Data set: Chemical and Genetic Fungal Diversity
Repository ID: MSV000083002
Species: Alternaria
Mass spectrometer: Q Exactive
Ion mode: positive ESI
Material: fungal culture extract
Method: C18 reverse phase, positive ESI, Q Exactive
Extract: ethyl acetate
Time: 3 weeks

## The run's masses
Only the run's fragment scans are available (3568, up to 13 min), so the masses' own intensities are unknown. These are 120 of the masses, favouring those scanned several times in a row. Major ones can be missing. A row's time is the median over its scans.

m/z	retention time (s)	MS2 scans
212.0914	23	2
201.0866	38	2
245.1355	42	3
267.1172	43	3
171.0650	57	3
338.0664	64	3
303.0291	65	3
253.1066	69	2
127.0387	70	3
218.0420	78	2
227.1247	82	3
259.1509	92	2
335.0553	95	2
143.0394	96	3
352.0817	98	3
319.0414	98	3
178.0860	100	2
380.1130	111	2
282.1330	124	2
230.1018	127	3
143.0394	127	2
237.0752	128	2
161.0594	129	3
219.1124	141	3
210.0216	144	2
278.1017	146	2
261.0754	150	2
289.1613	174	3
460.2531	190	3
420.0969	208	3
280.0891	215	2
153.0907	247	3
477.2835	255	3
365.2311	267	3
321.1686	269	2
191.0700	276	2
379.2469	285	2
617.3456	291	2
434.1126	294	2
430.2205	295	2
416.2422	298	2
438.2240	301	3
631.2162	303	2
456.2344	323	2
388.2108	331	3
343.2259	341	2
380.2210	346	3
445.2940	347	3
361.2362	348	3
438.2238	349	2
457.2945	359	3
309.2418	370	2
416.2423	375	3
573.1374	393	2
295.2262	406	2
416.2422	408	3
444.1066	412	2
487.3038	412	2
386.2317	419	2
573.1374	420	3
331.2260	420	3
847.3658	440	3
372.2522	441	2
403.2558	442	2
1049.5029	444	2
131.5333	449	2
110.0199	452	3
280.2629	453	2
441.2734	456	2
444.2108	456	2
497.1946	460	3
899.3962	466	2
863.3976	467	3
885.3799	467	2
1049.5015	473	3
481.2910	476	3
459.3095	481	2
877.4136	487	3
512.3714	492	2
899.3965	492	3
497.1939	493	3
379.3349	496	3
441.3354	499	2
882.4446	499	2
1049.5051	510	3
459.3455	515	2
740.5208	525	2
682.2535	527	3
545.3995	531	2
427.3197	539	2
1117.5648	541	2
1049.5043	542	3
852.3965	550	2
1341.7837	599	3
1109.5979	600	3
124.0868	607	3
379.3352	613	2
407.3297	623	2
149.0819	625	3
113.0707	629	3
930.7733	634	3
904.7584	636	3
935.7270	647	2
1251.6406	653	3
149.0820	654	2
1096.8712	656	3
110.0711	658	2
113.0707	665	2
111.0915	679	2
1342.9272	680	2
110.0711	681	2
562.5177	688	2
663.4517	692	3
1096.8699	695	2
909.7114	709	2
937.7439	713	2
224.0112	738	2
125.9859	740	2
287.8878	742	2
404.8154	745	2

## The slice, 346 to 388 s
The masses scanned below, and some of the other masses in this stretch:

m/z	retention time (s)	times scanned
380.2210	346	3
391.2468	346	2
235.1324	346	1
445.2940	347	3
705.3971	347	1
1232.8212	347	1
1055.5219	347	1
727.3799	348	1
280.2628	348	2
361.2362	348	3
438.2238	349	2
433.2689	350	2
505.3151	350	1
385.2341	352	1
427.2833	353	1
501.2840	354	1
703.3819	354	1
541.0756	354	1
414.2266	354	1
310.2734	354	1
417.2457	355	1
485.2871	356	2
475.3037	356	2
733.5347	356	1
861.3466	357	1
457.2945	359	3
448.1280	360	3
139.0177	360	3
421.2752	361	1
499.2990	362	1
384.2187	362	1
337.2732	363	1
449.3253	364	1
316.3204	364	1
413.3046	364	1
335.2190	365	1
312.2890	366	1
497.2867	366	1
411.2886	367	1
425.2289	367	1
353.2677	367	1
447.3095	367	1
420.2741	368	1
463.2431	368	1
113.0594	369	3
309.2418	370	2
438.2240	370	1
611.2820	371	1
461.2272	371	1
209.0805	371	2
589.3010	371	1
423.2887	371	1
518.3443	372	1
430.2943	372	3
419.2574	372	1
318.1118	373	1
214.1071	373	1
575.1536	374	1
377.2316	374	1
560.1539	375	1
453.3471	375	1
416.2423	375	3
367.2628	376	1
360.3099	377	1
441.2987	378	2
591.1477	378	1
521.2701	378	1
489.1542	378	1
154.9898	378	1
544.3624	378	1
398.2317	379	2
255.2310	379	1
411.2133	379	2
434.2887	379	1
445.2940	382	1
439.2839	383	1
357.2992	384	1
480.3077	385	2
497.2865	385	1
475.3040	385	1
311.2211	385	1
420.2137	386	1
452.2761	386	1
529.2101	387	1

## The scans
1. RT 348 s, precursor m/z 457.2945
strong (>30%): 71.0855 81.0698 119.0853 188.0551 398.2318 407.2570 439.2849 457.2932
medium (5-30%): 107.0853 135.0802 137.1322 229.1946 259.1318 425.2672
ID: Tentative composition C28H41O5+. Estimated probability 0.89.
Peak formulas, by exact mass:
71.0855 = C5H11+
81.0698 = C6H9+
107.0853 = C8H11+
119.0853 = C9H11+
135.0802 = C9H11O+
137.1322 = C10H17+
229.1946 = C17H25+
259.1318 = C16H19O3+ loss of C12H22O2
407.2570 = C27H35O3+
425.2672 = C27H37O4+ loss of CH4O
439.2849 = C28H39O4+ loss of H2O
457.2932 = C28H41O5+ precursor

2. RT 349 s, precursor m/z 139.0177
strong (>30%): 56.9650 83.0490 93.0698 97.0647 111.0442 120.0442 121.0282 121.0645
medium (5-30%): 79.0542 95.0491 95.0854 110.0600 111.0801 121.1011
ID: Probably not a sample metabolite as such: calcium adduct ion, CaC4H7N2O+. A better scan would help confirm this. Estimated probability 0.77.

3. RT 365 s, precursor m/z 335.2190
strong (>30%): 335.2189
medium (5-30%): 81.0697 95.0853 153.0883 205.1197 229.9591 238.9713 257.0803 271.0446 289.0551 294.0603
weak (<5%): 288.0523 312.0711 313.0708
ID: Likely formula C18H32O4 ([M+Na]+, ion C18H32NaO4+).

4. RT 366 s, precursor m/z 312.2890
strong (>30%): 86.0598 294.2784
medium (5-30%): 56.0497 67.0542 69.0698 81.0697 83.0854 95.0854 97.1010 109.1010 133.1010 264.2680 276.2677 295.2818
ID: Tentatively the lipid SPB 19:2;O2 (C19H37NO2, [M+H]+). Estimated probability 0.88.
Peak formulas, by exact mass:
56.0497 = C3H6N+
67.0542 = C5H7+
69.0698 = C5H9+
81.0697 = C6H9+
83.0854 = C6H11+
86.0598 = C4H8NO+
95.0854 = C7H11+
97.1010 = C7H13+
109.1010 = C8H13+
133.1010 = C10H13+
264.2680 = C18H34N+ loss of CH4O2
276.2677 = C19H34N+ loss of 2 H2O
294.2784 = C19H36NO+ loss of H2O

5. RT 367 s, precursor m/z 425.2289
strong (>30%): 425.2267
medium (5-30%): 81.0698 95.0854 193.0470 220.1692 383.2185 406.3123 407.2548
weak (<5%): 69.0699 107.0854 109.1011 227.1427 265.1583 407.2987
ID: Precursor loses C2H2O to 383.2185. Fragments with one fitting formula: 109.1011 C8H13+, 107.0854 C8H11+, 95.0854 C7H11+, 81.0698 C6H9+, 69.0699 C5H9+.

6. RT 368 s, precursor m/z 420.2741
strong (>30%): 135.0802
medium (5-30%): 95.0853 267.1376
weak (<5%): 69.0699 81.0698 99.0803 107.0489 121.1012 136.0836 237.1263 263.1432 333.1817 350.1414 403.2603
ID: Likely formula C24H34O5 ([M+NH4]+, ion C24H38NO5+). Estimated probability 0.80.
Peak formulas, by exact mass:
81.0698 = C6H9+
95.0853 = C7H11+
135.0802 = C9H11O+

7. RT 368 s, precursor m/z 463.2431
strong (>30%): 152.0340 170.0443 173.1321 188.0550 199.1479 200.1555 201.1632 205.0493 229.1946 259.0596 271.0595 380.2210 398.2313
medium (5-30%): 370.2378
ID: Tentative composition C24H35N2O7+. Estimated probability 0.56.
Peak formulas, by exact mass:
152.0340 = C7H6NO3+
170.0443 = C7H8NO4+
173.1321 = C13H17+
188.0550 = C7H10NO5+
199.1479 = C15H19+
200.1555 = C15H20+•
201.1632 = C15H21+
205.0493 = C11H9O4+
229.1946 = C17H25+
259.0596 = C14H11O5+
370.2378 = C23H32NO3+ loss of CH3NO4

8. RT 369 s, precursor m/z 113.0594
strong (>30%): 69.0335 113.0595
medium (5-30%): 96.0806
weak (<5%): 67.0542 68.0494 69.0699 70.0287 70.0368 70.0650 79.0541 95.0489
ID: Tentatively (Hydroxyethyl)methacrylate, C=C(C)C(=O)OCCO (C6H10O3, [M+H-H2O]+). Estimated probability 0.67.
Peak formulas, by exact mass:
67.0542 = C5H7+ loss of CH2O2
69.0335 = C4H5O+ loss of C2H4O
69.0699 = C5H9+ loss of CO2
113.0595 = C6H9O2+ precursor
Chance of each structure for C6H10O3 [M+H-H2O]+:
(Hydroxyethyl)methacrylate, C=C(C)C(=O)OCCO (0.67)
none of these (0.33)

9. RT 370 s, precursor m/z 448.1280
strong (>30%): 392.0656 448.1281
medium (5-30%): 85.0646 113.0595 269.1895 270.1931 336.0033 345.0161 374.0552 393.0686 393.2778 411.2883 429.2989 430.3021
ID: Reads as metal adduct ion. Estimated probability 0.50.

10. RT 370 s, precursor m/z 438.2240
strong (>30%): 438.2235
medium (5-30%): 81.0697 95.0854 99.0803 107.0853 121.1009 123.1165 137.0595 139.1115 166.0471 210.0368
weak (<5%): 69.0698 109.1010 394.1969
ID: Likely formula C24H33NO5 ([M+Na]+, ion C24H33NNaO5+). Estimated probability 0.95.
Peak formulas, by exact mass:
69.0698 = C5H9+
81.0697 = C6H9+
95.0854 = C7H11+
99.0803 = C6H11O+
107.0853 = C8H11+
109.1010 = C8H13+
121.1009 = C9H13+
123.1165 = C9H15+
137.0595 = C8H9O2+
139.1115 = C9H15O+
166.0471 = C6H9NNaO3+
210.0368 = C7H9NNaO5+
394.1969 = C22H29NNaO4+ loss of C2H4O
438.2235 = C24H33NNaO5+ precursor

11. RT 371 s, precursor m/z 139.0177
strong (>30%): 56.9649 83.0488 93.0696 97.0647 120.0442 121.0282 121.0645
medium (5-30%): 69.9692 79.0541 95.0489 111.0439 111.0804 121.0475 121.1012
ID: Probably not a sample metabolite as such: calcium adduct ion, CaC4H7N2O+. A better scan would help confirm this. Estimated probability 0.77.

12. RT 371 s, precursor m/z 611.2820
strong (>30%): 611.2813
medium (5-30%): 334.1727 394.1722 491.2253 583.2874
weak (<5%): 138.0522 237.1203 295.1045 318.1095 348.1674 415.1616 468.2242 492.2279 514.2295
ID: Tentative composition C33H40N4NaO6+. Estimated probability 0.58.
Peak formulas, by exact mass:
138.0522 = C5H9NNaO2+
237.1203 = C10H18N2NaO3+
295.1045 = C15H16N2NaO3+
318.1095 = C18H17NNaO3+
334.1727 = C15H25N3NaO4+
348.1674 = C19H23N3NaO2+
394.1722 = C20H25N3NaO4+
468.2242 = C27H31N3NaO3+ loss of C6H9NO3
491.2253 = C25H32N4NaO5+ loss of C8H8O
514.2295 = C28H33N3NaO5+ loss of C5H7NO
583.2874 = C32H40N4NaO5+ loss of CO
611.2813 = C33H40N4NaO6+ precursor
Chance of each structure for C33H40N4O6 [M+Na]+:
CC(C)C1NC(=O)C2CCCN2C(=O)C(Cc2ccccc2)NC(=O)C(Cc2ccccc2)OC(=O)C2CCCN2C1=O (in silico) (0.13)
none of these (0.87)

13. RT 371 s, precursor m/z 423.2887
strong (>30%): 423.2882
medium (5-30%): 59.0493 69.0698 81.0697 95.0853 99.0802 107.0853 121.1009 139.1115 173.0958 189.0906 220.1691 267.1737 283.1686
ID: Tentative composition C28H39O3+. Estimated probability 0.83.
Peak formulas, by exact mass:
59.0493 = C3H7O+
69.0698 = C5H9+
81.0697 = C6H9+
95.0853 = C7H11+
99.0802 = C6H11O+
107.0853 = C8H11+
121.1009 = C9H13+
139.1115 = C9H15O+
173.0958 = C12H13O+
189.0906 = C12H13O2+
267.1737 = C19H23O+ loss of C9H16O2
283.1686 = C19H23O2+ loss of C9H16O
423.2882 = C28H39O3+ precursor

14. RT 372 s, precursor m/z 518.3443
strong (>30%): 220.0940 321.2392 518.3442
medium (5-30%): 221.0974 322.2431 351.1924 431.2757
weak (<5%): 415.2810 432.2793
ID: Tentative composition C28H49NNaO6+. Estimated probability 0.63.
Peak formulas, by exact mass:
220.0940 = C10H15NNaO3+
321.2392 = C18H34NaO3+ loss of C10H15NO3
415.2810 = C24H40NaO4+ loss of C4H9NO2
431.2757 = C24H40NaO5+ loss of C4H9NO
518.3442 = C28H49NNaO6+ precursor

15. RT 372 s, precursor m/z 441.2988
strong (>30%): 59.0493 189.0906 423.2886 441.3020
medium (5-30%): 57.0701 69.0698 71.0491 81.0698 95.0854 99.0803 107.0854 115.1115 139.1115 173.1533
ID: Composition C28H41O4+; not identified further. Estimated probability 0.93.
Peak formulas, by exact mass:
57.0701 = C4H9+
59.0493 = C3H7O+
69.0698 = C5H9+
71.0491 = C4H7O+
81.0698 = C6H9+
95.0854 = C7H11+
99.0803 = C6H11O+
107.0854 = C8H11+
115.1115 = C7H15O+
139.1115 = C9H15O+
173.1533 = C10H21O2+
189.0906 = C12H13O2+
423.2886 = C28H39O3+ loss of H2O
441.3020 = C28H41O4+ precursor

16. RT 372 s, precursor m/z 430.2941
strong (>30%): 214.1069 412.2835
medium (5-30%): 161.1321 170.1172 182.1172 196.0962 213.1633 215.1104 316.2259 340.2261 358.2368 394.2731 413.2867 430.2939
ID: Level 2: C26H39NO4 | [M+H]+ | CCC(C)c1c(O)c(C(=O)C2C3C(C)CC(C)CC3C=CC2C2(C)OC2C)c(O)n1C.
Peak formulas, by exact mass:
161.1321 = C12H17+
170.1172 = C9H16NO2+
182.1172 = C10H16NO2+
196.0962 = C10H14NO3+
213.1633 = C16H21+
214.1069 = C10H16NO4+
316.2259 = C20H30NO2+ loss of C6H10O2
340.2261 = C22H30NO2+ loss of C4H10O2
358.2368 = C22H32NO3+ loss of C4H8O
394.2731 = C26H36NO2+ loss of 2 H2O
412.2835 = C26H38NO3+ loss of H2O
430.2939 = C26H40NO4+ precursor

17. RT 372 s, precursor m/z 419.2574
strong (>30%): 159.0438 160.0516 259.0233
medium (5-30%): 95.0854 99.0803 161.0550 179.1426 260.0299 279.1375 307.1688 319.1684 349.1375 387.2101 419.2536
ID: Tentative composition C28H35O3+. A better scan would help confirm this. Estimated probability 0.58.
Peak formulas, by exact mass:
95.0854 = C7H11+
99.0803 = C6H11O+
159.0438 = C10H7O2+
160.0516 = C10H8O2+•
179.1426 = C12H19O+
279.1375 = C19H19O2+ loss of C9H16O
307.1688 = C21H23O2+ loss of C7H12O
319.1684 = C22H23O2+ loss of C6H12O
419.2536 = C28H35O3+ precursor

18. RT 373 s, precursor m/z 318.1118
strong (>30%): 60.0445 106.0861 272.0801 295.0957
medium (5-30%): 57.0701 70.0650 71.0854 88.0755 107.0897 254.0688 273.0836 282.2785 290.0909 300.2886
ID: Fragments with one fitting formula: 106.0861 C4H12NO2+, 88.0755 C4H10NO+, 71.0854 C5H11+, 70.0650 C4H8N+, 60.0445 C2H6NO+, 57.0701 C4H9+.

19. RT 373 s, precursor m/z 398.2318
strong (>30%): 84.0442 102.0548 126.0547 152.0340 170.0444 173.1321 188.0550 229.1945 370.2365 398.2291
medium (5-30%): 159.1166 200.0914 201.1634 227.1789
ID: Precursor loses CO to 370.2365. Fragments with one fitting formula: 173.1321 C13H17+, 170.0444 C7H8NO4+, 159.1166 C12H15+, 126.0547 C6H8NO2+, 102.0548 C4H8NO2+, 84.0442 C4H6NO+.

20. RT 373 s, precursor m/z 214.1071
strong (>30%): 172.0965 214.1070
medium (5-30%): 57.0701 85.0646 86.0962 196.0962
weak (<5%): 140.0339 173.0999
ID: Composition C10H16NO4+; not identified further. Estimated probability 1.00.
Peak formulas, by exact mass:
57.0701 = C4H9+ loss of C6H7NO4
85.0646 = C5H9O+ loss of C5H7NO3
86.0962 = C5H12N+ loss of C5H4O4
140.0339 = C6H6NO3+ loss of C4H10O
172.0965 = C8H14NO3+ loss of C2H2O
196.0962 = C10H14NO3+ loss of H2O
214.1070 = C10H16NO4+ precursor

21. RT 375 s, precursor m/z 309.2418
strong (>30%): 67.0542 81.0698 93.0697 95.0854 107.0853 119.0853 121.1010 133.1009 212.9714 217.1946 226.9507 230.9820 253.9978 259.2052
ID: Composition C19H33O3+; not identified further. Estimated probability 0.99.
Peak formulas, by exact mass:
67.0542 = C5H7+
81.0698 = C6H9+
93.0697 = C7H9+
95.0854 = C7H11+
107.0853 = C8H11+
119.0853 = C9H11+ loss of C10H22O3
121.1010 = C9H13+ loss of C10H20O3
133.1009 = C10H13+ loss of C9H20O3
217.1946 = C16H25+ loss of C3H8O3
259.2052 = C18H27O+

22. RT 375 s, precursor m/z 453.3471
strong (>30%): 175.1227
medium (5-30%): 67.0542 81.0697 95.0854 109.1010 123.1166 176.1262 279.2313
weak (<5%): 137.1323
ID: Tentative composition C29H45N2O2+. Estimated probability 0.82.
Peak formulas, by exact mass:
67.0542 = C5H7+
81.0697 = C6H9+
95.0854 = C7H11+
109.1010 = C8H13+
123.1166 = C9H15+
137.1323 = C10H17+
175.1227 = C11H15N2+
279.2313 = C18H31O2+ loss of C11H14N2

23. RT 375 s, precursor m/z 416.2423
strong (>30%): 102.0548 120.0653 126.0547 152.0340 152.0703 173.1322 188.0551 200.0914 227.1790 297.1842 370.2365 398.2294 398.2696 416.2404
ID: Likely formula C24H33NO5 ([M+H]+, ion C24H34NO5+). Estimated probability 0.85.
Peak formulas, by exact mass:
102.0548 = C4H8NO2+
120.0653 = C4H10NO3+
126.0547 = C6H8NO2+
152.0340 = C7H6NO3+
152.0703 = C8H10NO2+
173.1322 = C13H17+
188.0551 = C7H10NO5+
200.0914 = C9H14NO4+
227.1790 = C17H23+ loss of C7H11NO5
297.1842 = C20H25O2+ loss of C4H9NO3
370.2365 = C23H32NO3+ loss of CH2O2
416.2404 = C24H34NO5+ precursor

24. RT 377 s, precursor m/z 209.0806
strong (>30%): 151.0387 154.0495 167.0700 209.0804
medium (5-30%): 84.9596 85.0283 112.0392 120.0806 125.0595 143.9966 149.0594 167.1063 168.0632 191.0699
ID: Likely formula C11H12O4 ([M+H]+, ion C11H13O4+). Estimated probability 0.95.
Peak formulas, by exact mass:
85.0283 = C4H5O2+ loss of C7H8O2
125.0595 = C7H9O2+ loss of C4H4O2
149.0594 = C9H9O2+ loss of C2H4O2
151.0387 = C8H7O3+ loss of C3H6O
167.0700 = C9H11O3+ loss of C2H2O
191.0699 = C11H11O3+ loss of H2O
209.0804 = C11H13O4+ precursor
Chance of each structure for C11H12O4 [M+H]+:
Cc1cc(O)cc2c1C(=O)CC(C)(O)O2 (in silico) (0.06)
1-(2,4-dihydroxy-6-methylphenyl)butane-1,3-dione, CC(=O)CC(=O)c1c(C)cc(O)cc1O (0.05)
2,5-dihydroxy-2,8-dimethyl-3H-chromen-4-one, Cc1ccc(O)c2c1OC(C)(O)CC2=O (0.04)
none of these (0.85)

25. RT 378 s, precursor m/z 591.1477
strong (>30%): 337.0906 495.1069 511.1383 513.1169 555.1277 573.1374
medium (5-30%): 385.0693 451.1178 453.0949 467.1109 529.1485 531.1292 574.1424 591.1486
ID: Precursor loses H2O to 573.1374, 2 H2O to 555.1277.

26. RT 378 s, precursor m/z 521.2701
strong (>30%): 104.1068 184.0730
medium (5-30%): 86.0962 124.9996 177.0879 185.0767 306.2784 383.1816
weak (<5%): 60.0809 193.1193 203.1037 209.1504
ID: Fragments with one fitting formula: 104.1068 C5H14NO+, 86.0962 C5H12N+.

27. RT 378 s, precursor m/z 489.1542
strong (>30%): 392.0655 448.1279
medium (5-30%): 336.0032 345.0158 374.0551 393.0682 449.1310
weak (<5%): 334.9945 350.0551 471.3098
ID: Unknown.

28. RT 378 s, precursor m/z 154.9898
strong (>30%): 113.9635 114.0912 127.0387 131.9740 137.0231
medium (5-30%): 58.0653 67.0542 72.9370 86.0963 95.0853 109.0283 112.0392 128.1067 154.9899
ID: Probably not a sample metabolite as such: iron adduct ion, FeC4H7N2O+. A better scan would help confirm this. Estimated probability 0.91.

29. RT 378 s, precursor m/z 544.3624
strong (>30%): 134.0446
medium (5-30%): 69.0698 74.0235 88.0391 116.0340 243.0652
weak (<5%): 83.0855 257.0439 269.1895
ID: Tentative composition C32H50NO6+. A better scan would help confirm this. Estimated probability 0.65.
Peak formulas, by exact mass:
69.0698 = C5H9+
74.0235 = C2H4NO2+
88.0391 = C3H6NO2+
116.0340 = C4H6NO3+
134.0446 = C4H8NO4+
243.0652 = C14H11O4+

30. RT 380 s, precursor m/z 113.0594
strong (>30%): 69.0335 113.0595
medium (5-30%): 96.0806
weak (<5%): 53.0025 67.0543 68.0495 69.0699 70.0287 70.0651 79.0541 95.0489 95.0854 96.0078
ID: Tentatively (Hydroxyethyl)methacrylate, C=C(C)C(=O)OCCO (C6H10O3, [M+H-H2O]+). Estimated probability 0.67.
Peak formulas, by exact mass:
67.0543 = C5H7+ loss of CH2O2
69.0335 = C4H5O+ loss of C2H4O
69.0699 = C5H9+ loss of CO2
113.0595 = C6H9O2+ precursor
Chance of each structure for C6H10O3 [M+H-H2O]+:
(Hydroxyethyl)methacrylate, C=C(C)C(=O)OCCO (0.67)
none of these (0.33)

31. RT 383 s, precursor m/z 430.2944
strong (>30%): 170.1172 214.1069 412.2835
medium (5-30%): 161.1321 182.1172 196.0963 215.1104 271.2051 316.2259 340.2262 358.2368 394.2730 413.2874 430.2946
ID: Level 2: C26H39NO4 | [M+H]+ | C1(C2(C)OC2C)C=CC2CC(C)CC(C)C2C1C(=O)c1c(O)c(C(C)CC)n(C)c1O Regioisomers cannot be ruled out by MS2.
Peak formulas, by exact mass:
161.1321 = C12H17+
170.1172 = C9H16NO2+
182.1172 = C10H16NO2+
196.0963 = C10H14NO3+
214.1069 = C10H16NO4+
316.2259 = C20H30NO2+ loss of C6H10O2
340.2262 = C22H30NO2+ loss of C4H10O2
358.2368 = C22H32NO3+ loss of C4H8O
394.2730 = C26H36NO2+ loss of 2 H2O
412.2835 = C26H38NO3+ loss of H2O
430.2946 = C26H40NO4+ precursor

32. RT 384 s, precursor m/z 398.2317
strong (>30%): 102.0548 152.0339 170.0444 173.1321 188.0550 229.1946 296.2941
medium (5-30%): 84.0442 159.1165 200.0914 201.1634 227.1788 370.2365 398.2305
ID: Likely formula C24H31NO4 ([M+H]+, ion C24H32NO4+). Estimated probability 0.92.
Peak formulas, by exact mass:
84.0442 = C4H6NO+
102.0548 = C4H8NO2+
152.0339 = C7H6NO3+
159.1165 = C12H15+
170.0444 = C7H8NO4+
173.1321 = C13H17+
200.0914 = C9H14NO4+ loss of C15H18
201.1634 = C15H21+ loss of C9H11NO4
227.1788 = C17H23+ loss of C7H9NO4
229.1946 = C17H25+ loss of C7H7NO4
370.2365 = C23H32NO3+ loss of CO
398.2305 = C24H32NO4+ precursor
Chance of each structure for C24H31NO4 [M+H]+:
Altercrasin E, CC=CC1C=C2C=CC3CC(C)CCC3C2(C)C(=O)C12C(=O)NC(C(C)O)C2=O (0.15)
CC=CC=CC1C=CC2CC(C)C=CC2C1(C)C(O)=C1C(=O)NC(C(C)O)C1=O (in silico) (0.10)
none of these (0.75)

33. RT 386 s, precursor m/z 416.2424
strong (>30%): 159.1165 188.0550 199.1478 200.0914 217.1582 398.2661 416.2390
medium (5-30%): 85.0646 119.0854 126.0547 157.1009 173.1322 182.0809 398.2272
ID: Likely formula C24H33NO5 ([M+H]+, ion C24H34NO5+). Estimated probability 0.94.
Peak formulas, by exact mass:
85.0646 = C5H9O+
119.0854 = C9H11+
126.0547 = C6H8NO2+
157.1009 = C12H13+
159.1165 = C12H15+
173.1322 = C13H17+
182.0809 = C9H12NO3+
188.0550 = C7H10NO5+
199.1478 = C15H19+
200.0914 = C9H14NO4+
217.1582 = C15H21O+ loss of C9H13NO4
416.2390 = C24H34NO5+ precursor

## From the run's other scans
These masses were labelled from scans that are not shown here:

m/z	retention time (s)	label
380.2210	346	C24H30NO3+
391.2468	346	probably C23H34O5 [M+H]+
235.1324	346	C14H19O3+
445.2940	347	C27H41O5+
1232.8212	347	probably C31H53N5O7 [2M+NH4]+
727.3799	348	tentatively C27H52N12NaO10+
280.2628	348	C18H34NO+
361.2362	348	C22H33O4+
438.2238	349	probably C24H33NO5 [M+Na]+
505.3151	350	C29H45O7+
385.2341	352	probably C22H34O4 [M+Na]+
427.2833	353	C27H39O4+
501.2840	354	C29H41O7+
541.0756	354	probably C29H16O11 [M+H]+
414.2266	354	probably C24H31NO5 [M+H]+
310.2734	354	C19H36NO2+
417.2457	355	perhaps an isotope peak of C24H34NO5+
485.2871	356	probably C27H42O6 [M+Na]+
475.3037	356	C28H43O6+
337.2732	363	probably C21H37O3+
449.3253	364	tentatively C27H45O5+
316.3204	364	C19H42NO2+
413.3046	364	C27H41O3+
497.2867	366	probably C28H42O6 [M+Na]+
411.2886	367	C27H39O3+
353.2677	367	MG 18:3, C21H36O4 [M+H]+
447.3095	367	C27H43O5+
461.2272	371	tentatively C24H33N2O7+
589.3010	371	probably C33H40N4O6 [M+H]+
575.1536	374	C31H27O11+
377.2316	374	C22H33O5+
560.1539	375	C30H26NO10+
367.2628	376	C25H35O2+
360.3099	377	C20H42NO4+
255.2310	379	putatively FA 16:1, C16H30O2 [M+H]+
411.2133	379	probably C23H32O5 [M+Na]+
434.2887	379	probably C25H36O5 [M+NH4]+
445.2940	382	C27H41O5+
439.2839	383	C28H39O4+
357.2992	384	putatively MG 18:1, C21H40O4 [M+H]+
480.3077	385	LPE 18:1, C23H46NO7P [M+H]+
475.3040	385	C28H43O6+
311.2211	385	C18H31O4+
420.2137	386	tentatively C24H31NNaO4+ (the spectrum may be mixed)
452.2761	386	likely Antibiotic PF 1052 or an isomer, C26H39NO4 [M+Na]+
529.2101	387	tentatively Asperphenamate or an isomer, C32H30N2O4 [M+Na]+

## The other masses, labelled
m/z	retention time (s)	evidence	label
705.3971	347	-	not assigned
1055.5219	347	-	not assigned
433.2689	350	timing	probably [M+NH4]+ of the molecule that gives 438.2238 (C24H33NO5)
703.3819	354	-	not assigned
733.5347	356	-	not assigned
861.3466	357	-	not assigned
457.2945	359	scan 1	tentatively C28H41O5+
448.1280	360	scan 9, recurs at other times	probably a metal adduct ion (perhaps background, or a peak's tail)
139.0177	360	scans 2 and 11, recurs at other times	probably a calcium adduct ion (perhaps background, or a peak's tail)
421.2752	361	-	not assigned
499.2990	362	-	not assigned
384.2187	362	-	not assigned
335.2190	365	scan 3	probably C18H32O4 [M+Na]+
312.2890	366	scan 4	tentatively SPB 19:2;O2, C19H37NO2 [M+H]+
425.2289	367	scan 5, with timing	probably [M+Na]+ of the molecule that gives 420.2741 (C24H34O5)
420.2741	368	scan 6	probably C24H34O5 [M+NH4]+
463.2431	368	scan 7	tentatively C24H35N2O7+
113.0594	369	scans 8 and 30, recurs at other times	tentatively (Hydroxyethyl)methacrylate, C6H10O3 [M+H-H2O]+, usually a lab contaminant (perhaps background, or a peak's tail)
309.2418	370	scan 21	C19H33O3+
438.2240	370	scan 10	probably C24H33NO5 [M+Na]+
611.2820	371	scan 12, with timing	probably [M+Na]+ of the molecule that gives 589.3010 (C33H40N4O6)
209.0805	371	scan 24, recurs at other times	probably C11H12O4 [M+H]+ (perhaps background, or a peak's tail)
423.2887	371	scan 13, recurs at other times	tentatively C28H39O3+ (perhaps background, or a peak's tail)
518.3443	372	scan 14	tentatively C28H49NNaO6+
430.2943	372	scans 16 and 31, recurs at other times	putatively CCC(C)c1c(O)c(C(=O)C2C3C(C)CC(C)CC3C=CC2C2(C)OC2C)c(O)n1C, C26H39NO4 [M+H]+ (perhaps background, or a peak's tail)
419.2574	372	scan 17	tentatively C28H35O3+
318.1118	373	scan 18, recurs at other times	not assigned (perhaps background, or a peak's tail)
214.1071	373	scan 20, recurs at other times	C10H16NO4+ (perhaps background, or a peak's tail)
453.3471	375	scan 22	tentatively C29H45N2O2+
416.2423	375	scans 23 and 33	probably C24H33NO5 [M+H]+
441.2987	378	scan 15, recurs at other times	C28H41O4+ (perhaps background, or a peak's tail)
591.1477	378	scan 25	not assigned
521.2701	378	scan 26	not assigned
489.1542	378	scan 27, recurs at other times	not assigned (perhaps background, or a peak's tail)
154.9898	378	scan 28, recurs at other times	probably an iron adduct ion (perhaps background, or a peak's tail)
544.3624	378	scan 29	tentatively C32H50NO6+
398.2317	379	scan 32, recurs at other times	probably C24H31NO4 [M+H]+ (perhaps background, or a peak's tail)
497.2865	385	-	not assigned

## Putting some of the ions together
- At 349 s, 2 masses probably come from one molecule, C24H33NO5: 438.2238 [M+Na]+ and 433.2689 [M+NH4]+.
- At 368 s, 2 masses probably come from one molecule, C24H34O5: 420.2741 [M+NH4]+ and 425.2289 [M+Na]+.
- At 371 s, 2 masses probably come from one molecule, C33H40N4O6: 589.3010 [M+H]+ and 611.2820 [M+Na]+.